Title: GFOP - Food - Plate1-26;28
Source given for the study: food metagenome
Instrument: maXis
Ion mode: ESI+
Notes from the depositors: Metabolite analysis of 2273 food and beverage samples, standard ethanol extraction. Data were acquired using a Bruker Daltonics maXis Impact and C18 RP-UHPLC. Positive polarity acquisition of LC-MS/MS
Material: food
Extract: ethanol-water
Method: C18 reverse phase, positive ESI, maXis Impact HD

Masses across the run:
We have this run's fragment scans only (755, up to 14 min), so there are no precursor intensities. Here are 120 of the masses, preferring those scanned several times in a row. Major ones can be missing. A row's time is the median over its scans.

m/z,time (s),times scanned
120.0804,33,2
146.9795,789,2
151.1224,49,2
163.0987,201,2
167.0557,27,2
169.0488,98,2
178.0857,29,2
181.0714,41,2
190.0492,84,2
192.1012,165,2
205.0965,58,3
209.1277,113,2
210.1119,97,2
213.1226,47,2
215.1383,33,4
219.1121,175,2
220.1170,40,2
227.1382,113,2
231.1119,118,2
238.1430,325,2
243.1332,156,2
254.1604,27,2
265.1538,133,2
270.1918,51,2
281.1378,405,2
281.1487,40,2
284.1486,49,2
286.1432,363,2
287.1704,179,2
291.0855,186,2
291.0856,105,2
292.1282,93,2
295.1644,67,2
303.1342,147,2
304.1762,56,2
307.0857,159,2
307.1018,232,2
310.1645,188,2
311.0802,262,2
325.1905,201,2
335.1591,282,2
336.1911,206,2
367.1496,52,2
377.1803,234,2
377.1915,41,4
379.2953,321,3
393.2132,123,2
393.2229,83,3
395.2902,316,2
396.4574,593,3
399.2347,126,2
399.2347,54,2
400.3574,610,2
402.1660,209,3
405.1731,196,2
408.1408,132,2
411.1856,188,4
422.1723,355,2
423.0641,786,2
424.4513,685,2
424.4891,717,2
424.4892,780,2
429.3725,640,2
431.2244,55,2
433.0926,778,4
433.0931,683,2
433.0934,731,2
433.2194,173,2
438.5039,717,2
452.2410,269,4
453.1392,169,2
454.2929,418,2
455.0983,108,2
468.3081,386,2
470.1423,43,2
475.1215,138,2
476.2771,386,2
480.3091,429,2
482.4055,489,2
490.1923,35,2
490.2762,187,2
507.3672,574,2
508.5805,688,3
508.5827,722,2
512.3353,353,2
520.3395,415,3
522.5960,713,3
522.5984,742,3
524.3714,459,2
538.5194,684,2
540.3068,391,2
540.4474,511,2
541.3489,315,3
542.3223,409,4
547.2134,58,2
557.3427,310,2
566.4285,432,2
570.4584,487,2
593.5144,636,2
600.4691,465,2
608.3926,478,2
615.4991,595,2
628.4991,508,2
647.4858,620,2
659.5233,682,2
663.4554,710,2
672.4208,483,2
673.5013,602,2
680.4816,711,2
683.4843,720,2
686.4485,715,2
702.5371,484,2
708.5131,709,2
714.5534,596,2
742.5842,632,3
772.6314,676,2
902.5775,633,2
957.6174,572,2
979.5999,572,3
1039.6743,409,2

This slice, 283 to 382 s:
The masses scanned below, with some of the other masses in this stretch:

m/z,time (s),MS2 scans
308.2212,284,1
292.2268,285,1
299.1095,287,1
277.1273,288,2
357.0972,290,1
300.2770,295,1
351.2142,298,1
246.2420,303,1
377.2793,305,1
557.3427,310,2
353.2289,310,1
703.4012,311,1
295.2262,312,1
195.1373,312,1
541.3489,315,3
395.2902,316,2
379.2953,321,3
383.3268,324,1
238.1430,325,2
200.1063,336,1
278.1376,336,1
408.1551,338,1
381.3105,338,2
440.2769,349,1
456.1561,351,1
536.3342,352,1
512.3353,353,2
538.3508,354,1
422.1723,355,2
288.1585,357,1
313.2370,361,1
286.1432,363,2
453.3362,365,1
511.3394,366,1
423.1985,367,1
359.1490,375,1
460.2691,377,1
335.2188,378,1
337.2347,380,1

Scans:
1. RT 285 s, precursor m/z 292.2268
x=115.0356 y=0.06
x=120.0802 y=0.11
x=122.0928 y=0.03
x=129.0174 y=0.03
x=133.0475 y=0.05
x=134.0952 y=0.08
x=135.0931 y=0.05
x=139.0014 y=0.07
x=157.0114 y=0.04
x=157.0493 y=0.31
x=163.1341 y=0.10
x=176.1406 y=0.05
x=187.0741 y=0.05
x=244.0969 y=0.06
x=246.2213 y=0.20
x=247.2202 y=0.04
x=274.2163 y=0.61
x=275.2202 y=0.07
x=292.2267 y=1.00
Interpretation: Likely formula C18H29NO2 ([M+H]+, ion C18H30NO2+). This scan alone may not settle the call. Estimated probability 0.91.
Fragment ions:
120.0802 C8H10N+
134.0952 C9H12N+
246.2213 C17H28N+ (CH2O2 lost)
274.2163 C18H28NO+ (H2O lost)
292.2267 precursor

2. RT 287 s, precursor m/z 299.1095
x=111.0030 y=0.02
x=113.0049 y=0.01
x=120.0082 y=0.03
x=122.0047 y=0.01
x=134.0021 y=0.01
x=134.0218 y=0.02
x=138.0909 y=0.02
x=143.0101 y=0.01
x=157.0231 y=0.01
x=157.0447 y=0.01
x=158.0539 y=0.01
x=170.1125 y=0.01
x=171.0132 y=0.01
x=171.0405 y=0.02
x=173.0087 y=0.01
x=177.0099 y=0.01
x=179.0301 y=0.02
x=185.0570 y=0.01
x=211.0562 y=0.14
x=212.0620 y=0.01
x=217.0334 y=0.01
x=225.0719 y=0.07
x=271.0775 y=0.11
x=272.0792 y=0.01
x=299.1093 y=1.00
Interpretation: Likely Triethyl citrate, CCOC(=O)CC(O)(CC(=O)OCC)C(=O)OCC (C12H20O7, [M+Na]+). Estimated probability 0.87. Class: Carboxylic acids and derivatives.
Fragment ions:
173.0087 C6H5O6+
179.0301 C7H8NaO4+
211.0562 C8H12NaO5+ (C4H8O2 lost)
225.0719 C9H14NaO5+ (C3H6O2 lost)
271.0775 C10H16NaO7+ (C2H4 lost)
299.1093 precursor
Candidates for C12H20O7 [M+Na]+, with the chance of each:
Triethyl citrate, CCOC(=O)CC(O)(CC(=O)OCC)C(=O)OCC 87%
something else 13%

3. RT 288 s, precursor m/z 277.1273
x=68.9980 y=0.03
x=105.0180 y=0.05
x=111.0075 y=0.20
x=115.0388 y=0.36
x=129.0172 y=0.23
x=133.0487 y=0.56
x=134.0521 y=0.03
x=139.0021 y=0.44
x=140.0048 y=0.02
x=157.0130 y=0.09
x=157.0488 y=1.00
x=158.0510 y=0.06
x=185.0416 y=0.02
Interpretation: Elutes with scan 2, and together they fit one molecule, C12H20O7, as [M+Na]+ there and [M+H]+ here. Level 2: Triethyl citrate | C12H20O7 | [M+H]+ | CCOC(=O)CC(O)(CC(=O)OCC)C(=O)OCC. Belongs to Organic acids and derivatives / Carboxylic acids and derivatives.
Fragment ions:
105.0180 C3H5O4+
111.0075 C5H3O3+
115.0388 C5H7O3+
129.0172 C5H5O4+
133.0487 C5H9O4+
157.0488 C7H9O4+

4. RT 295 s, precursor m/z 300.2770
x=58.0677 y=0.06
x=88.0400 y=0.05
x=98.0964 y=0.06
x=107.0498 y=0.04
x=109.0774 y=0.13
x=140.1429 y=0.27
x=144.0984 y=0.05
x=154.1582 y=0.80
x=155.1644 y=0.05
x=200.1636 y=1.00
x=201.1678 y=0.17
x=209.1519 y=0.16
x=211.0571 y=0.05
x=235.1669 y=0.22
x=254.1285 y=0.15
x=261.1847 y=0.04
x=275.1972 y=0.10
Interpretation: Low-mass fragments fit 98.0964 C6H12N+.

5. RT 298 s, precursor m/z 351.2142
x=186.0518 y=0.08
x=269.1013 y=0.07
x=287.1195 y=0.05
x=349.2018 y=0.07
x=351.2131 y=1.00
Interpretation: Best ion formula, uncertain: C20H31O5+. This scan alone may not settle the call.

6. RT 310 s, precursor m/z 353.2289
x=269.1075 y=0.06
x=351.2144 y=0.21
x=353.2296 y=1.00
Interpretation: Likely formula C18H34O5 ([M+Na]+, ion C18H34NaO5+).

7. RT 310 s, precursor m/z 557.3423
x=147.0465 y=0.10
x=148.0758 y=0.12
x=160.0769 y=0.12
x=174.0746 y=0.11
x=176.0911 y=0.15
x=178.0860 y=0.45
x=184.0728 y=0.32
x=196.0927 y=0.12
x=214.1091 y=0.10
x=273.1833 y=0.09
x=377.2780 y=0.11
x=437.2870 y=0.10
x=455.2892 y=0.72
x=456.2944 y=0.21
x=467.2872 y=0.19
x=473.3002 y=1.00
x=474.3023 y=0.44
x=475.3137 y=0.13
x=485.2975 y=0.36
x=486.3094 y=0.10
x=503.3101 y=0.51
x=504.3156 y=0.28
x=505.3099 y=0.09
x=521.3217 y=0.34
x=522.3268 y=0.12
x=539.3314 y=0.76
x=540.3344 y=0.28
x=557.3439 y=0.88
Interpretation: Mass differences fit H2O to 539.3314, 2 H2O to 521.3217, 3 H2O to 503.3101, C6H12O6 to 377.2780. Ranked ion formulas (unconfirmed): C28H49N2O9+ 0.43.

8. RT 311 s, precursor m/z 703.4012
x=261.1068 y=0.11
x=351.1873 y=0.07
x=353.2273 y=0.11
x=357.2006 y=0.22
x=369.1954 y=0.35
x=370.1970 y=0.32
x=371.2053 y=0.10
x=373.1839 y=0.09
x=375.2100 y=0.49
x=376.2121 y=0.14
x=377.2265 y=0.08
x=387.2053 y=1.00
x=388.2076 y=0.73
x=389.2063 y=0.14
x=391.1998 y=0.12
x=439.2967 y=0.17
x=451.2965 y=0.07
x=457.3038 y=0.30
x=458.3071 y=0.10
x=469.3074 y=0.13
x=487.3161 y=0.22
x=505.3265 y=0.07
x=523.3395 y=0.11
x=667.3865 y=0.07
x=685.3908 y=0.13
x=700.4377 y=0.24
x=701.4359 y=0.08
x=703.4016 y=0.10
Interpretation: Mass differences fit H2O to 685.3908, C6H12O6 to 523.3395.

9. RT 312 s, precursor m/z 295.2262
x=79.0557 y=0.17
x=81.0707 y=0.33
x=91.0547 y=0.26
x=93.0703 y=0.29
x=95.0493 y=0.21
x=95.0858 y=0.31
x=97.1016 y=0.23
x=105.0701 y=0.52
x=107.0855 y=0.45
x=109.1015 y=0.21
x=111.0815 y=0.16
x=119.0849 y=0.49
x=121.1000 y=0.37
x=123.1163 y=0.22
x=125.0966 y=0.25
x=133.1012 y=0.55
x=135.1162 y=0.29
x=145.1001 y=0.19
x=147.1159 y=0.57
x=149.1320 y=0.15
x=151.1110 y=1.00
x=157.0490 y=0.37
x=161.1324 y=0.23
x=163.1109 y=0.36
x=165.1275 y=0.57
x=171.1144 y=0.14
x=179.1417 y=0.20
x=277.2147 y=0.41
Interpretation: A weak lead: FA 18:3;O, C18H30O3, [M+H]+. Estimated probability 0.68.
Fragment ions:
81.0707 C6H9+
91.0547 C7H7+
93.0703 C7H9+
95.0493 C6H7O+
95.0858 C7H11+
97.1016 C7H13+
105.0701 C8H9+
107.0855 C8H11+
109.1015 C8H13+
111.0815 C7H11O+
119.0849 C9H11+
121.1000 C9H13+
123.1163 C9H15+
125.0966 C8H13O+
133.1012 C10H13+
135.1162 C10H15+
145.1001 C11H13+
147.1159 C11H15+
149.1320 C11H17+
151.1110 C10H15O+
161.1324 C12H17+
163.1109 C11H15O+
165.1275 C11H17O+
179.1417 C12H19O+
277.2147 C18H29O2+ (H2O lost)

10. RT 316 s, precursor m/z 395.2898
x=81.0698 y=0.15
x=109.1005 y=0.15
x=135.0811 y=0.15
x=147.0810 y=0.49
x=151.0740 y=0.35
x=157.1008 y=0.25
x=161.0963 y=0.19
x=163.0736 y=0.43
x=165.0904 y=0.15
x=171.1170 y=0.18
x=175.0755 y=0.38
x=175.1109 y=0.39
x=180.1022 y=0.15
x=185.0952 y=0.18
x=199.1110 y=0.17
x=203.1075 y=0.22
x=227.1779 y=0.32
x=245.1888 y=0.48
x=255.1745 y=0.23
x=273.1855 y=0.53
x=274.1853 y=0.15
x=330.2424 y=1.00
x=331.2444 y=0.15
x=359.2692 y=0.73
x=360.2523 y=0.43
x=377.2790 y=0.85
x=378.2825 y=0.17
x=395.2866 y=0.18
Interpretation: Best ion formula, uncertain: C22H39N2O4+. This scan alone may not settle the call. Estimated probability 0.84.
Fragment ions:
81.0698 C6H9+
109.1005 C8H13+
135.0811 C9H11O+
147.0810 C10H11O+
151.0740 C9H11O2+
157.1008 C12H13+
161.0963 C11H13O+
163.0736 C10H11O2+
165.0904 C10H13O2+
171.1170 C13H15+
175.0755 C11H11O2+
175.1109 C12H15O+
180.1022 C10H14NO2+
185.0952 C13H13O+
199.1110 C14H15O+
203.1075 C13H15O2+
245.1888 C17H25O+
330.2424 C21H32NO2+
359.2692 C22H35N2O2+ (2 H2O lost)
360.2523 C22H34NO3+ (H2O + NH3 lost)
377.2790 C22H37N2O3+ (H2O lost)
395.2866 precursor

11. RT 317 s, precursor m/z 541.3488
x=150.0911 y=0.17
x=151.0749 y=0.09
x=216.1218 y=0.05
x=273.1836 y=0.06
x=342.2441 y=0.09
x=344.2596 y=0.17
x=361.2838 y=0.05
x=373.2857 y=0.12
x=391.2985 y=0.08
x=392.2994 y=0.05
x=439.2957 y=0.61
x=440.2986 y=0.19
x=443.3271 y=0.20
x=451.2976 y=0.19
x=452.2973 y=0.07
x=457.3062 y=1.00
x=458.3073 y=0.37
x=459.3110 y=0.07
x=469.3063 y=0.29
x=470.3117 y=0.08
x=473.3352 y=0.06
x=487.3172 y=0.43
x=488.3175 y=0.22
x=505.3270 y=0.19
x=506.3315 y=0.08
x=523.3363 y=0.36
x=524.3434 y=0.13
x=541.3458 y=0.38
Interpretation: Likely formula C28H48N2O8 ([M+H]+, ion C28H49N2O8+). Estimated probability 0.74.
Fragment ions:
150.0911 C9H12NO+
151.0749 C9H11O2+
216.1218 C10H18NO4+
273.1836 C18H25O2+
344.2596 C22H34NO2+
361.2838 C22H37N2O2+
373.2857 C23H37N2O2+
392.2994 C20H42NO6+
439.2957 C27H39N2O3+
443.3271 C27H43N2O3+
452.2973 C25H42NO6+ (C3H7NO2 lost)
457.3062 C27H41N2O4+
469.3063 C28H41N2O4+
487.3172 C28H43N2O5+ (3 H2O lost)
488.3175 C25H46NO8+ (C3H3N lost)
505.3270 C28H45N2O6+ (2 H2O lost)
523.3363 C28H47N2O7+ (H2O lost)
541.3458 precursor

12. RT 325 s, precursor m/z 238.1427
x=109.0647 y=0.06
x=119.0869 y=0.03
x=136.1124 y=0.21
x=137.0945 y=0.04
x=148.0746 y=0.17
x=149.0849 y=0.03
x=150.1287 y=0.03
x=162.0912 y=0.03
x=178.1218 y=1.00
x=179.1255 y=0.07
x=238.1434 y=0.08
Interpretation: Likely formula C13H19NO3 ([M+H]+, ion C13H20NO3+). Estimated probability 0.86.
Fragment ions:
109.0647 C7H9O+
136.1124 C9H14N+
148.0746 C9H10NO+ (C4H10O2 lost)
178.1218 C11H16NO+ (C2H4O2 lost)
238.1434 precursor

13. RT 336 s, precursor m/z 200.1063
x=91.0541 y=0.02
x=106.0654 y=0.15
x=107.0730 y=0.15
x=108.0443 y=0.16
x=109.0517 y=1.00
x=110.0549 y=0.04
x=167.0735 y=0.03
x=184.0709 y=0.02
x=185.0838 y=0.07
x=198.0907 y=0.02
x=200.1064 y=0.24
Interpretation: [M+H]+ of C13H13NO; a weak lead is 3-(4-methylanilino)phenol, Cc1ccc(Nc2cccc(O)c2)cc1 or something close to it. Estimated probability 0.51. Class: Benzene and substituted derivatives.
Fragment ions:
106.0654 C7H8N+ (C6H6O lost)
108.0443 C6H6NO+ (C7H8 lost)
200.1064 precursor

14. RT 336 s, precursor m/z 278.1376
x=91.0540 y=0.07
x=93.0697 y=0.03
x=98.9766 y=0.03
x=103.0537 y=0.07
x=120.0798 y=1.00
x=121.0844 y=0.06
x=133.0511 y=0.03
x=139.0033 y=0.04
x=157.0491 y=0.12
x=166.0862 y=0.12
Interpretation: [M+H]+ of C15H19NO4; a weak lead is 2-(5-oxohexanoylamino)-3-phenylpropanoic acid, CC(=O)CCCC(=O)NC(Cc1ccccc1)C(=O)O or something close to it. Estimated probability 0.50. Class: Carboxylic acids and derivatives.
Fragment ions:
91.0540 C7H7+
103.0537 C8H7+
120.0798 C8H10N+
157.0491 C7H9O4+
166.0862 C9H12NO2+
Candidates for C15H19NO4 [M+H]+, with the chance of each:
2-(5-oxohexanoylamino)-3-phenylpropanoic acid, CC(=O)CCCC(=O)NC(Cc1ccccc1)C(=O)O 24%
CCCC(=O)CC(=O)NC(Cc1ccccc1)C(=O)O (in silico) 3%
something else 73%

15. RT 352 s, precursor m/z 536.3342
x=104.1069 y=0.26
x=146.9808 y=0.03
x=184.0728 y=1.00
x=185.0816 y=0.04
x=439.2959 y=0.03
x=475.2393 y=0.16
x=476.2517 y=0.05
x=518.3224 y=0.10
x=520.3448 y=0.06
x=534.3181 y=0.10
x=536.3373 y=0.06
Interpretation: A weak lead: LPC 18:2;O, C26H50NO8P, [M+H]+. Estimated probability 0.90.
Fragment ions:
104.1069 C5H14NO+
184.0728 C5H15NO4P+
185.0816 C9H13O4+
518.3224 C26H49NO7P+ (H2O lost)
536.3373 precursor

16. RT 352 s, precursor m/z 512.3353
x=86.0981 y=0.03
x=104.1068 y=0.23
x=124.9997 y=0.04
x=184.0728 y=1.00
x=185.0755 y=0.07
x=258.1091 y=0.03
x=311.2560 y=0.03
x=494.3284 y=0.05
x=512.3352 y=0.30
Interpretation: A weak lead: LPC 16:0;O, C24H50NO8P, [M+H]+. Estimated probability 0.97.
Fragment ions:
104.1068 C5H14NO+
124.9997 C2H6O4P+
184.0728 C5H15NO4P+
512.3352 precursor

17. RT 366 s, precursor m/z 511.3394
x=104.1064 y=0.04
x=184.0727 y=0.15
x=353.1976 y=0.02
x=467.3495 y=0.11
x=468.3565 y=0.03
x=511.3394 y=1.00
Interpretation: Mass differences fit CO2 to 467.3495. Low-mass fragments fit 104.1064 C5H14NO+. Often a marker: 104.1064 (choline); isomers are possible.

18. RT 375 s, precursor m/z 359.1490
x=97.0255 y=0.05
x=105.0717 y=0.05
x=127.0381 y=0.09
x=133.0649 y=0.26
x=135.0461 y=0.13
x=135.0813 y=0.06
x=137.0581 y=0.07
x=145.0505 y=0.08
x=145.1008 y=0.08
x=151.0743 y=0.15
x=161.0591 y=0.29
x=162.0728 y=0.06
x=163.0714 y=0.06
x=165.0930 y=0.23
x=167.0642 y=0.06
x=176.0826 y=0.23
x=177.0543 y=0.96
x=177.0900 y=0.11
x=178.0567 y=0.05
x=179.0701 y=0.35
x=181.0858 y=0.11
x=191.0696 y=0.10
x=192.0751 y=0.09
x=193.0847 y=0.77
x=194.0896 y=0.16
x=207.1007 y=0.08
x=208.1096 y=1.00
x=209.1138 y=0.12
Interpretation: Likely formula C20H22O6 ([M+H]+, ion C20H23O6+). Estimated probability 0.75.
Fragment ions:
127.0381 C6H7O3+
133.0649 C9H9O+
135.0813 C9H11O+
137.0581 C8H9O2+
145.0505 C6H9O4+
145.1008 C11H13+
151.0743 C9H11O2+
161.0591 C10H9O2+
177.0543 C10H9O3+
177.0900 C11H13O2+
179.0701 C10H11O3+
181.0858 C10H13O3+
191.0696 C11H11O3+
193.0847 C11H13O3+
207.1007 C12H15O3+
Candidates for C20H22O6 [M+H]+, with the chance of each:
COc1cc(C2Oc3cc(C(C)=O)ccc3OC2C)cc(OC)c1OC (in silico) 15%
something else 85%

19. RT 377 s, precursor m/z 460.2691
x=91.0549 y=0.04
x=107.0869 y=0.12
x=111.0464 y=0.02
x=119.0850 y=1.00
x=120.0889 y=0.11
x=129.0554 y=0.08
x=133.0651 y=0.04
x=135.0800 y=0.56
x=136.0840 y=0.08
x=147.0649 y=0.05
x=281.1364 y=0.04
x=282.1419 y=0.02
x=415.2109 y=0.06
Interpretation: Best ion formula, uncertain: C26H38NO6+. This scan alone may not settle the call. Estimated probability 0.70.
Fragment ions:
119.0850 C9H11+
129.0554 C6H9O3+
133.0651 C9H9O+
135.0800 C9H11O+
147.0649 C6H11O4+
281.1364 C15H21O5+
415.2109 C24H31O6+ (C2H7N lost)

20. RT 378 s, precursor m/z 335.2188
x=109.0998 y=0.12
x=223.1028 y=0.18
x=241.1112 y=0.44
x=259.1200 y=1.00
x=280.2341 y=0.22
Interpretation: Best ion formula, uncertain: C18H32NaO4+. This scan alone may not settle the call. Some main peaks are unassigned, so the spectrum may be mixed.

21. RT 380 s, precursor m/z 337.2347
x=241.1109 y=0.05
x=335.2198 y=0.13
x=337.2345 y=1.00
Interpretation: Best ion formula, uncertain: C18H34NaO4+. This scan alone may not settle the call.

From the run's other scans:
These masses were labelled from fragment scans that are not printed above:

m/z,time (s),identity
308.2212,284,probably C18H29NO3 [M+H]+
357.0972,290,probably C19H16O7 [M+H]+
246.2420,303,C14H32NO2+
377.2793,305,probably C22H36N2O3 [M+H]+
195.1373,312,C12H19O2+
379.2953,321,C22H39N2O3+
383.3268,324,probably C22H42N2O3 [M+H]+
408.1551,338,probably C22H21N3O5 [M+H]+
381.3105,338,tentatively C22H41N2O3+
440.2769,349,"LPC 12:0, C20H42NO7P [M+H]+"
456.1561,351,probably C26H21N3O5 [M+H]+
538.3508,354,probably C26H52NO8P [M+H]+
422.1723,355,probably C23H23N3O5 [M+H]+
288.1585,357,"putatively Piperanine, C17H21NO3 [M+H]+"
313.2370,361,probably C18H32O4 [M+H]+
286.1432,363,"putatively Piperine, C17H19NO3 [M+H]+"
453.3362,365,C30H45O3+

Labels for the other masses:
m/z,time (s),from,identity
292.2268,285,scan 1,probably C18H29NO2 [M+H]+
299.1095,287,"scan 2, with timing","probably [M+Na]+ of the molecule that gives 277.1273 (putatively Triethyl citrate), usually a lab contaminant"
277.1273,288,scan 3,"putatively Triethyl citrate, C12H20O7 [M+H]+, usually a lab contaminant"
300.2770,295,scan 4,unassigned
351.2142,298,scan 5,tentatively C20H31O5+
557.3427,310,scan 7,unassigned
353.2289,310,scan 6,probably C18H34O5 [M+Na]+
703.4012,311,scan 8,unassigned
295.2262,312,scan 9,"tentatively FA 18:3;O, C18H30O3 [M+H]+"
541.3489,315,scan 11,probably C28H48N2O8 [M+H]+
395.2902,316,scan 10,tentatively C22H39N2O4+
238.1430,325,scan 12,probably C13H19NO3 [M+H]+
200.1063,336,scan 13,"tentatively 3-(4-methylanilino)phenol or an isomer, C13H13NO [M+H]+"
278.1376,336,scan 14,"tentatively 2-(5-oxohexanoylamino)-3-phenylpropanoic acid or an isomer, C15H19NO4 [M+H]+"
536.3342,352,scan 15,"tentatively LPC 18:2;O, C26H50NO8P [M+H]+"
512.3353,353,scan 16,"tentatively LPC 16:0;O, C24H50NO8P [M+H]+"
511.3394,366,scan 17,unassigned
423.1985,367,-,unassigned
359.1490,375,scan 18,probably C20H22O6 [M+H]+
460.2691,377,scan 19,tentatively C26H38NO6+
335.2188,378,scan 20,tentatively C18H32NaO4+ (the spectrum may be mixed)
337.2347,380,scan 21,tentatively C18H34NaO4+

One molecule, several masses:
- At 288 s, 2 masses probably come from one molecule, putatively Triethyl citrate (C12H20O7), usually a lab contaminant: 277.1273 [M+H]+ and 299.1095 [M+Na]+.